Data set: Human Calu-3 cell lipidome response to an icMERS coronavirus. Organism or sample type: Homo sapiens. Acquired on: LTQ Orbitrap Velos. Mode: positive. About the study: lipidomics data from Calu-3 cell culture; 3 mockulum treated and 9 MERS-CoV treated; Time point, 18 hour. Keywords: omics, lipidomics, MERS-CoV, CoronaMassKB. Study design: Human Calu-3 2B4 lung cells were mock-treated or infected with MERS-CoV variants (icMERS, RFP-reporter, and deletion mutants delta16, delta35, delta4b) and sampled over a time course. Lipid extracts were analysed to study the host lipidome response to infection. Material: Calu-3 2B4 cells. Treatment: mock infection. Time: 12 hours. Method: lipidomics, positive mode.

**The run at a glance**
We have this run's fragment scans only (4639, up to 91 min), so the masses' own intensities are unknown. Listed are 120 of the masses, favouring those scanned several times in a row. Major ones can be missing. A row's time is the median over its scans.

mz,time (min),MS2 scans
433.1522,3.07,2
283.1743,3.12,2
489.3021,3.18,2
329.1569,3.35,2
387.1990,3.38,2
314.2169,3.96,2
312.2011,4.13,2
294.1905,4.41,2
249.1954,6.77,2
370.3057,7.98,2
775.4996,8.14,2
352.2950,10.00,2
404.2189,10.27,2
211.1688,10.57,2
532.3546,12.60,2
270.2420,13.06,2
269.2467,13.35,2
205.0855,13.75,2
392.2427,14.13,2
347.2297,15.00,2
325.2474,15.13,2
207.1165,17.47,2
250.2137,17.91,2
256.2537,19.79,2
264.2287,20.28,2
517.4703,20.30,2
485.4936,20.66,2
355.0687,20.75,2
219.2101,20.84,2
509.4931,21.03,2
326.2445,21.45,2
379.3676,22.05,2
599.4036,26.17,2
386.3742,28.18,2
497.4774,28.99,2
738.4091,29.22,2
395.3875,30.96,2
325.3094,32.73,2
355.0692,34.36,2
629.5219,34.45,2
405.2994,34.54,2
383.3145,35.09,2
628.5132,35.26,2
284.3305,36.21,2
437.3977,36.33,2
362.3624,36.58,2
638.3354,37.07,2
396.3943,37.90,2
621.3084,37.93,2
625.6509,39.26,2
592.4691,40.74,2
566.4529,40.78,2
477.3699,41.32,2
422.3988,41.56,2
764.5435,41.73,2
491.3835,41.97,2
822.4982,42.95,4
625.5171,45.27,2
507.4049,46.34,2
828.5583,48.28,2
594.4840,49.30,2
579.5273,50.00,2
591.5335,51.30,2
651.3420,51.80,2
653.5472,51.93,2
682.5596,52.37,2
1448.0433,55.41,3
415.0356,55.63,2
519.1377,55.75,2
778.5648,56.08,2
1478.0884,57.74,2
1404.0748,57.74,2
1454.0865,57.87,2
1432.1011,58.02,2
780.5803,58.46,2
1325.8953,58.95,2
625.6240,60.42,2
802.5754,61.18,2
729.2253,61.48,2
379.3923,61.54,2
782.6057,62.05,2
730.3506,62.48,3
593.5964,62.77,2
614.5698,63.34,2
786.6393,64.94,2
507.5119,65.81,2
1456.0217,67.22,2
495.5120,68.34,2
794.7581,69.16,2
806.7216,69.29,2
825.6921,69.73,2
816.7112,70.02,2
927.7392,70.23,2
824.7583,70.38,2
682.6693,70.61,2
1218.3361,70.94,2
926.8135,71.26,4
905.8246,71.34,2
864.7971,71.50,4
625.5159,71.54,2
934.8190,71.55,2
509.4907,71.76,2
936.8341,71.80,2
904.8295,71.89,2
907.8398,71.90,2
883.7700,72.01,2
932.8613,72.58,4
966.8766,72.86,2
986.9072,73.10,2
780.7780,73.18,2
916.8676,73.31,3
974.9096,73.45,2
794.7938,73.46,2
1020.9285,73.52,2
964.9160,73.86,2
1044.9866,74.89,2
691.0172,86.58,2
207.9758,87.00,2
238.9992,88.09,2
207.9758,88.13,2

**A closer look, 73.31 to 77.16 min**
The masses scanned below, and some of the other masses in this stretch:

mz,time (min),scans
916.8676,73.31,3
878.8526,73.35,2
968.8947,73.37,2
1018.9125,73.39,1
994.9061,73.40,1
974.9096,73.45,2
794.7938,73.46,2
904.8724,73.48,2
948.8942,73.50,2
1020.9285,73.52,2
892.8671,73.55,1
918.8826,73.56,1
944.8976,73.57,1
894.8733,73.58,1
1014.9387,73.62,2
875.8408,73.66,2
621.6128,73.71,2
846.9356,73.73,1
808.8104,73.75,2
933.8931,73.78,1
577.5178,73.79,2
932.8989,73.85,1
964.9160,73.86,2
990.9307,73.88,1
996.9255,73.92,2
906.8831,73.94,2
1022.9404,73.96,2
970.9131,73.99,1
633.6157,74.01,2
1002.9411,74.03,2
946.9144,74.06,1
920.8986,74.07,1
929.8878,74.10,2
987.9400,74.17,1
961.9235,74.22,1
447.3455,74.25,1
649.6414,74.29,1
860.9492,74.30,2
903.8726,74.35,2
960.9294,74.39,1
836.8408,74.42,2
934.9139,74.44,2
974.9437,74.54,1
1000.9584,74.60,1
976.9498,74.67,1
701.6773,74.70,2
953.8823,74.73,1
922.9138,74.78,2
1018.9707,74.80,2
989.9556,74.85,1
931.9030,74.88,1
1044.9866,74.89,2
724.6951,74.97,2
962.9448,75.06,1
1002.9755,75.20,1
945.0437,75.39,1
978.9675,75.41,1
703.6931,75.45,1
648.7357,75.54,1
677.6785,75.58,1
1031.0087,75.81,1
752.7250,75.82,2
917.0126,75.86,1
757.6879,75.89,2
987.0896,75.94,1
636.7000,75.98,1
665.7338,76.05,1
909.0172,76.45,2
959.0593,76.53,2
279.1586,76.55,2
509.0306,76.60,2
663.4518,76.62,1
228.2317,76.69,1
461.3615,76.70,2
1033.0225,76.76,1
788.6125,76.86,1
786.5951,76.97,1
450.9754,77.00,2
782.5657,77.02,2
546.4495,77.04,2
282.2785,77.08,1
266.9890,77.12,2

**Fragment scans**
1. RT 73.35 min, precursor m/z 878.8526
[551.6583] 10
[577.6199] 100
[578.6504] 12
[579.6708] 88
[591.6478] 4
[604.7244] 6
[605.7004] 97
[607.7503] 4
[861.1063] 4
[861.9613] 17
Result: Ion formula probably C56H112NO5+. This scan alone may not settle the call.

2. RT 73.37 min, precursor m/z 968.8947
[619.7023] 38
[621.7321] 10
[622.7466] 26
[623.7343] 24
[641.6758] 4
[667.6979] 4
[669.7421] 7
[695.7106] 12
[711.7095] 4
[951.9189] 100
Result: Ion formula probably C63H118NO5+. This scan alone may not settle the call.

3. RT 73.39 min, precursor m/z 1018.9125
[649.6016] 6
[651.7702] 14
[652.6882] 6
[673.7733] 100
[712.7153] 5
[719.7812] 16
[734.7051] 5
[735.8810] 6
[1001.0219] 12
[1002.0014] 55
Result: Ion formula probably C67H120NO5+. This scan alone may not settle the call.

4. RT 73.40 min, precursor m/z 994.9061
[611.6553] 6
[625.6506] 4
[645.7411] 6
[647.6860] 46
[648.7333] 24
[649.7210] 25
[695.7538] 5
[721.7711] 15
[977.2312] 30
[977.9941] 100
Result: Ion formula probably C65H118NO5+. What was isolated is the M+2 isotope of that ion.

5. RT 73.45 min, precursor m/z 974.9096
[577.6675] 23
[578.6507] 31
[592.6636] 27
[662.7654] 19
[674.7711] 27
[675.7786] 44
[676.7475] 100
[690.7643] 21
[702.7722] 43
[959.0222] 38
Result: Ion formula probably C62H120NO6+. This scan alone may not settle the call.

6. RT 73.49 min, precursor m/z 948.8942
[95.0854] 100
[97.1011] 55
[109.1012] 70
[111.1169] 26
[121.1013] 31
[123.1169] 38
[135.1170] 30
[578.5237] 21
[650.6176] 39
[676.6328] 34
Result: C60H118NO6+; most likely C60H114O6 as [M+NH4]+. No structure assigned. (p = 0.89).
Peaks:
95.0854 = C7H11+
97.1011 = C7H13+
109.1012 = C8H13+
111.1169 = C8H15+
121.1013 = C9H13+
123.1169 = C9H15+
135.1170 = C10H15+

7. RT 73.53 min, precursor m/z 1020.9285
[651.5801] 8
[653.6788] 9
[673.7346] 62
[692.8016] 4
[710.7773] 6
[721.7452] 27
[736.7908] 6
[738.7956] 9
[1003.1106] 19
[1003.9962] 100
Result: Ion formula probably C67H122NO5+. This scan alone may not settle the call.

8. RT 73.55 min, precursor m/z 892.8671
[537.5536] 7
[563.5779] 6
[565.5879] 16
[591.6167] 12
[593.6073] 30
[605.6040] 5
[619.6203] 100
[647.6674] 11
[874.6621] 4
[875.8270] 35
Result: Ion formula probably C57H114NO5+.

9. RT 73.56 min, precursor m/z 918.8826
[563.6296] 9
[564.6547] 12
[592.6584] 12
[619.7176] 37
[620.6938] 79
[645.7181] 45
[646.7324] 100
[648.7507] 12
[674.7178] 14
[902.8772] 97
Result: Ion formula probably C59H116NO5+.

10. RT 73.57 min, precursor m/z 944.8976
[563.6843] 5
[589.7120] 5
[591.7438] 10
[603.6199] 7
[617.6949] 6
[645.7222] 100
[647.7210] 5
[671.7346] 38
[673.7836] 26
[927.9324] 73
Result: Ion formula probably C61H118NO5+. This scan alone may not settle the call.

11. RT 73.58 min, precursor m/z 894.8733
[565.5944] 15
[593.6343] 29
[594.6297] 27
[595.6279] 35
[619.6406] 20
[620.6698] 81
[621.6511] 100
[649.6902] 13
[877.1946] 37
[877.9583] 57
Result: Ion formula probably C57H114NO5+. What was isolated is the M+2 isotope of that ion.

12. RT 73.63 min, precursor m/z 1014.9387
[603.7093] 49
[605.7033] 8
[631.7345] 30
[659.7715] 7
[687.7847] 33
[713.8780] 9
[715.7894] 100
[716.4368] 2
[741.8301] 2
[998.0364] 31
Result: Ion formula probably C65H124NO6+.

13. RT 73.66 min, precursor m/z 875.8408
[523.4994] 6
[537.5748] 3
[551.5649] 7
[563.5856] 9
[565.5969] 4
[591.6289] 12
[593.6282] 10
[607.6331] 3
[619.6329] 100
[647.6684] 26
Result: The ion is C57H111O5+. This scan alone may not settle the call.

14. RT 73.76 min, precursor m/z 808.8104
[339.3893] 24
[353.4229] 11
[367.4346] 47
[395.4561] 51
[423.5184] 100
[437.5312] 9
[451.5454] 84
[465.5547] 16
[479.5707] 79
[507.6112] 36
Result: Ion formula probably C52H106NO4+. This scan alone may not settle the call. Some main peaks are unassigned, so the spectrum may be mixed.

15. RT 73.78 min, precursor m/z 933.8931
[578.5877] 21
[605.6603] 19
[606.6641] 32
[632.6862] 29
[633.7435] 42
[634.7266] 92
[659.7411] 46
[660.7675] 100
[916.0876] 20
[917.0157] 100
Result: Ion formula probably C59H117N2O5+. This scan alone may not settle the call.

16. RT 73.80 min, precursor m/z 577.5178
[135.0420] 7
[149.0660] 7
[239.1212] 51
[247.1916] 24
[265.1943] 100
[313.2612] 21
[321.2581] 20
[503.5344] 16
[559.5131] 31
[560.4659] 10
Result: The ion is C37H69O4+. This scan alone may not settle the call.

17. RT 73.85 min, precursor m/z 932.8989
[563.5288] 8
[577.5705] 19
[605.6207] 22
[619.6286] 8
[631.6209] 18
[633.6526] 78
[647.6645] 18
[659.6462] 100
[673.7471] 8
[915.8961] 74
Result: C60H118NO5+; most likely C60H117NO5 as [M+H]+. No structure assigned.

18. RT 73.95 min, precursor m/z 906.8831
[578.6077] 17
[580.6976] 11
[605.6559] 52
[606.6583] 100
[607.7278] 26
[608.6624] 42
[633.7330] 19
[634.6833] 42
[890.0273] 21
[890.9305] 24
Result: Ion formula probably C58H116NO5+.

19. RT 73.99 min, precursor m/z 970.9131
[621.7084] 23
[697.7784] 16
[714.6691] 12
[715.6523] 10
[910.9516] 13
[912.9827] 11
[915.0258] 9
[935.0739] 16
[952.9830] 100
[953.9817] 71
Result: Ion formula probably C63H120NO5+.

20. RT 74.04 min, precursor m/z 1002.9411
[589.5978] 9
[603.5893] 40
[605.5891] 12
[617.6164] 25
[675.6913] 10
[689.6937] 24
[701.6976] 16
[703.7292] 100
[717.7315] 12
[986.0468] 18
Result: Ion formula probably C64H124NO6+.

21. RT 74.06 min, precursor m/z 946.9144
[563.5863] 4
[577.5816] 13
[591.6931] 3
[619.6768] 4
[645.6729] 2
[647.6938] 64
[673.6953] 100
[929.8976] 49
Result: Ion formula probably C61H120NO5+. This scan alone may not settle the call.

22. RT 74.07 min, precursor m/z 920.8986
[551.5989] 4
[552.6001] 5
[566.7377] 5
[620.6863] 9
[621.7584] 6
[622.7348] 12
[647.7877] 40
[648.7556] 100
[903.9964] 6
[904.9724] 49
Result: Ion formula probably C59H118NO5+.

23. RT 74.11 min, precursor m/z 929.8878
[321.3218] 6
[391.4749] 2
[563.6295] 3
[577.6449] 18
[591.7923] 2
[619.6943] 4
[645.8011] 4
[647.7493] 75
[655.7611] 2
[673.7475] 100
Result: Ion formula probably C61H117O5+. This ion alone may not settle the call.

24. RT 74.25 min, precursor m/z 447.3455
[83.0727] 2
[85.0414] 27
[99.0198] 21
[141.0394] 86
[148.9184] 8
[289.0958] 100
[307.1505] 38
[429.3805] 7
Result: Ion formula probably C28H47O4+. This scan alone may not settle the call. Some main peaks are unassigned, so the spectrum may be mixed.

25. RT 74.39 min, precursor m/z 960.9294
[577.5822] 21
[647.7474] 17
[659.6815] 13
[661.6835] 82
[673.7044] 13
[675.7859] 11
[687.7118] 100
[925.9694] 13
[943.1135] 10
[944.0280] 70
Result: Ion formula probably C62H122NO5+. This scan alone may not settle the call.

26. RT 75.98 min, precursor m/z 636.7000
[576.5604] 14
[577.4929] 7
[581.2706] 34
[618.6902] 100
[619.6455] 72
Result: The ion is C43H90NO+.

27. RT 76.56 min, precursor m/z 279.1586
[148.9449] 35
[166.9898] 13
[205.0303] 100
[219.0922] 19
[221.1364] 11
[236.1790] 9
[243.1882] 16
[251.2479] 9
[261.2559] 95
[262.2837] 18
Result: The ion is C16H23O4+. This scan alone may not settle the call. Some main peaks are unassigned, so the spectrum may be mixed.

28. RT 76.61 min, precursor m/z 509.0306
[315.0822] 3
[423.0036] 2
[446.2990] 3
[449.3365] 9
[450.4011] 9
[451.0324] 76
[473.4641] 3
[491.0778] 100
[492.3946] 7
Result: Reads as inorganic or metal-containing ion. This scan alone may not settle the call. (p = 0.78)

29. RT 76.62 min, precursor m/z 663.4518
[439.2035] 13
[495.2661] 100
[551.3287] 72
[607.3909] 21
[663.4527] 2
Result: Tentatively Tris(2,4-di-tert-butylphenyl)phosphate, CC(C)(C)c1ccc(OP(=O)(Oc2ccc(C(C)(C)C)cc2C(C)(C)C)Oc2ccc(C(C)(C)C)cc2C(C)(C)C)c(C(C)(C)C)c1 (C42H63O4P, [M+H]+). (p = 0.54). Class: Organic phosphoric acids and derivatives.
Chance of each structure for C42H63O4P [M+H]+:
Tris(2,4-di-tert-butylphenyl)phosphate, CC(C)(C)c1ccc(OP(=O)(Oc2ccc(C(C)(C)C)cc2C(C)(C)C)Oc2ccc(C(C)(C)C)cc2C(C)(C)C)c(C(C)(C)C)c1 (54%)
tris(3,5-ditert-butylphenyl) phosphate, CC(C)(C)c1cc(OP(=O)(Oc2cc(C(C)(C)C)cc(C(C)(C)C)c2)Oc2cc(C(C)(C)C)cc(C(C)(C)C)c2)cc(C(C)(C)C)c1 (4%)
something else (42%)
Peaks:
439.2035 = C26H32O4P+
495.2661 = C30H40O4P+
551.3287 = C34H48O4P+
607.3909 = C38H56O4P+ (loss of C4H8)
663.4527 = precursor

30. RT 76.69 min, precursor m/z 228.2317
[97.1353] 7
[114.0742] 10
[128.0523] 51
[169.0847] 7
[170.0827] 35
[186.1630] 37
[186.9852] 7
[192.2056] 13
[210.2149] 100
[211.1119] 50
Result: Ion formula probably C14H30NO+. This scan alone may not settle the call. Some main peaks are unassigned, so the spectrum may be mixed.

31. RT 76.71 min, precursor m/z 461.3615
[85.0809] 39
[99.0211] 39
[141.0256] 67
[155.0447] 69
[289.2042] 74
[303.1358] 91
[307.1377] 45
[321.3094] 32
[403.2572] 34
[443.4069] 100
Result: Ion formula probably C29H49O4+. This scan alone may not settle the call. Some main peaks are unassigned, so the spectrum may be mixed.

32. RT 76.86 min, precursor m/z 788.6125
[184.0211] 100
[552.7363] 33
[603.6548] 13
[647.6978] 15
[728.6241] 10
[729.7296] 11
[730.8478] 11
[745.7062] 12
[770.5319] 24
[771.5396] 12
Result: Ion formula probably C44H87NO8P+. This scan alone may not settle the call.

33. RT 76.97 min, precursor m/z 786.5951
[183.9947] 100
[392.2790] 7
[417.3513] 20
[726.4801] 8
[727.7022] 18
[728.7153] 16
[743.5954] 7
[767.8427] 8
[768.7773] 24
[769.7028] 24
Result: Ion formula probably C44H85NO8P+. This scan alone may not settle the call. (p = 0.70).
Peaks:
392.2790 = C23H38NO4+
743.5954 = C43H84O7P+ (loss of HNCO)

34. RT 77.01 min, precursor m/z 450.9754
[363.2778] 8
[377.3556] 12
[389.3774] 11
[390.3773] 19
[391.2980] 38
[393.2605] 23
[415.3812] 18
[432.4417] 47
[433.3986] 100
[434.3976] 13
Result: Reads as inorganic or metal-containing ion. This scan alone may not settle the call. (p = 0.78)

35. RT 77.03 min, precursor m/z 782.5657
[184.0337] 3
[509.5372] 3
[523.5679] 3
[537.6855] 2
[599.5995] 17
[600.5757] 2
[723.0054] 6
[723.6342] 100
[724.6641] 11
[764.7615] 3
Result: The ion is C42H82NNaO8P+. This scan alone may not settle the call. Some main peaks are unassigned, so the spectrum may be mixed.

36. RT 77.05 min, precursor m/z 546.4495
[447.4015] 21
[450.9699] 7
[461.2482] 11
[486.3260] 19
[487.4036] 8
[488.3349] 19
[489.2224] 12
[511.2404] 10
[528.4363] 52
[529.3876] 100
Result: Ion formula probably C34H60NO4+.

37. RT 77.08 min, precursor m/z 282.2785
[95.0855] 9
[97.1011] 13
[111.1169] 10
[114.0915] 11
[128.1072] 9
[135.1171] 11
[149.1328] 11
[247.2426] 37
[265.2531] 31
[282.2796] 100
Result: A weak lead: FA 18:1 amide, C18H35NO, [M+H]+. (p = 0.61).
Peaks:
95.0855 = C7H11+
97.1011 = C7H13+
111.1169 = C8H15+
114.0915 = C6H12NO+
128.1072 = C7H14NO+
135.1171 = C10H15+
149.1328 = C11H17+
247.2426 = C18H31+ (loss of H2O + NH3)
265.2531 = C18H33O+ (loss of NH3)
282.2796 = precursor

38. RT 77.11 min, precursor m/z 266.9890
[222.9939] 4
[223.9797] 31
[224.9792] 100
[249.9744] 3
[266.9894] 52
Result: Reads as inorganic or metal-containing ion. (p = 0.80)

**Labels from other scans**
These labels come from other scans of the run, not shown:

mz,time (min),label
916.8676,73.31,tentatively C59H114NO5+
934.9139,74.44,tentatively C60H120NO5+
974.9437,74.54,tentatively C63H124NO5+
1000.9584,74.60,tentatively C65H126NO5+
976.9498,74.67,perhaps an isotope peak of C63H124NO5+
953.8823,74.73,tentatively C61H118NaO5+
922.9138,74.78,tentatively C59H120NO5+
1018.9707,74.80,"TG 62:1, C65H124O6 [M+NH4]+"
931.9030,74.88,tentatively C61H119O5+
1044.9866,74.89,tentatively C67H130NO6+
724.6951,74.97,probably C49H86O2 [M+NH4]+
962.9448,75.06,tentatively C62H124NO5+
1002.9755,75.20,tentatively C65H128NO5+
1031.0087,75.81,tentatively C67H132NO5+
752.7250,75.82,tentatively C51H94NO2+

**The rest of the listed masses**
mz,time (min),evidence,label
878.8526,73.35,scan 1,tentatively C56H112NO5+
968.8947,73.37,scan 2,tentatively C63H118NO5+
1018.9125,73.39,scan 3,tentatively C67H120NO5+
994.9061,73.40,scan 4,perhaps an isotope peak of C65H118NO5+
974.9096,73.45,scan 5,tentatively C62H120NO6+
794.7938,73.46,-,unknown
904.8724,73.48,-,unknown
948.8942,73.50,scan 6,probably C60H114O6 [M+NH4]+
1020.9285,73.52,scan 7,tentatively C67H122NO5+
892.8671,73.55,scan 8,tentatively C57H114NO5+
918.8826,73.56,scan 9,tentatively C59H116NO5+
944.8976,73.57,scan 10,tentatively C61H118NO5+
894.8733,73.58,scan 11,perhaps an isotope peak of C57H114NO5+
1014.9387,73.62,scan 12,tentatively C65H124NO6+
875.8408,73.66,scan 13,probably C57H111O5+
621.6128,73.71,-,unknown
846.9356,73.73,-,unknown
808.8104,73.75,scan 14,tentatively C52H106NO4+ (the spectrum may be mixed)
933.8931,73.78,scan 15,tentatively C59H117N2O5+
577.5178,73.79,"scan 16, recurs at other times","probably C37H69O4+ (perhaps background, or a peak's tail)"
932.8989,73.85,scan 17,probably C60H117NO5 [M+H]+
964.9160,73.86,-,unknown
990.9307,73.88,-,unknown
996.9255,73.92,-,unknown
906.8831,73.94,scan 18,tentatively C58H116NO5+
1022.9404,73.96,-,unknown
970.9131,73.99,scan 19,tentatively C63H120NO5+
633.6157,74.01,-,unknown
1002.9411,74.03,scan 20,tentatively C64H124NO6+
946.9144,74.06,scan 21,tentatively C61H120NO5+
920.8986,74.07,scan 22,tentatively C59H118NO5+
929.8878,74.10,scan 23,tentatively C61H117O5+
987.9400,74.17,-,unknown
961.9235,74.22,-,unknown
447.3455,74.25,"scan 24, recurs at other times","tentatively C28H47O4+ (the spectrum may be mixed) (perhaps background, or a peak's tail)"
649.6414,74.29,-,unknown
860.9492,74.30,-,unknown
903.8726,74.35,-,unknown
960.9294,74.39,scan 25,tentatively C62H122NO5+
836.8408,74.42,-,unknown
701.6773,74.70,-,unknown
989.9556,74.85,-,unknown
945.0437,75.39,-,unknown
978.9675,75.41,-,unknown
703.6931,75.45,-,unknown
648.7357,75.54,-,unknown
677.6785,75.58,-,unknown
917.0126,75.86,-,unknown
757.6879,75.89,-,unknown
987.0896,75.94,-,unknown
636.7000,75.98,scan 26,probably C43H90NO+
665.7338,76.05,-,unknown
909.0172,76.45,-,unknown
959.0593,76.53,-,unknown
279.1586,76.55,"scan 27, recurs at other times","probably C16H23O4+ (the spectrum may be mixed) (perhaps background, or a peak's tail)"
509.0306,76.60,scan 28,probably an inorganic or metal-containing ion
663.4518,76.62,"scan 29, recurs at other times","tentatively Tris(2,4-di-tert-butylphenyl)phosphate, C42H63O4P [M+H]+, usually a lab contaminant (perhaps background, or a peak's tail)"
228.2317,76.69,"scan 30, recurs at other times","tentatively C14H30NO+ (the spectrum may be mixed) (perhaps background, or a peak's tail)"
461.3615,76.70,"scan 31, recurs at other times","tentatively C29H49O4+ (the spectrum may be mixed) (perhaps background, or a peak's tail)"
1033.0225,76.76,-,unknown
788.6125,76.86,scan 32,tentatively C44H87NO8P+
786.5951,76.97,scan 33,tentatively C44H85NO8P+
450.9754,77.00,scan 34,probably an inorganic or metal-containing ion
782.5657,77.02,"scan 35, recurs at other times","probably C42H82NNaO8P+ (the spectrum may be mixed) (perhaps background, or a peak's tail)"
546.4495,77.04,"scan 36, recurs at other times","tentatively C34H60NO4+ (perhaps background, or a peak's tail)"
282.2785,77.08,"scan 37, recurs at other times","tentatively FA 18:1 amide, C18H35NO [M+H]+, usually a lab contaminant (perhaps background, or a peak's tail)"
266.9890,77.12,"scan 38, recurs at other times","probably an inorganic or metal-containing ion (perhaps background, or a peak's tail)"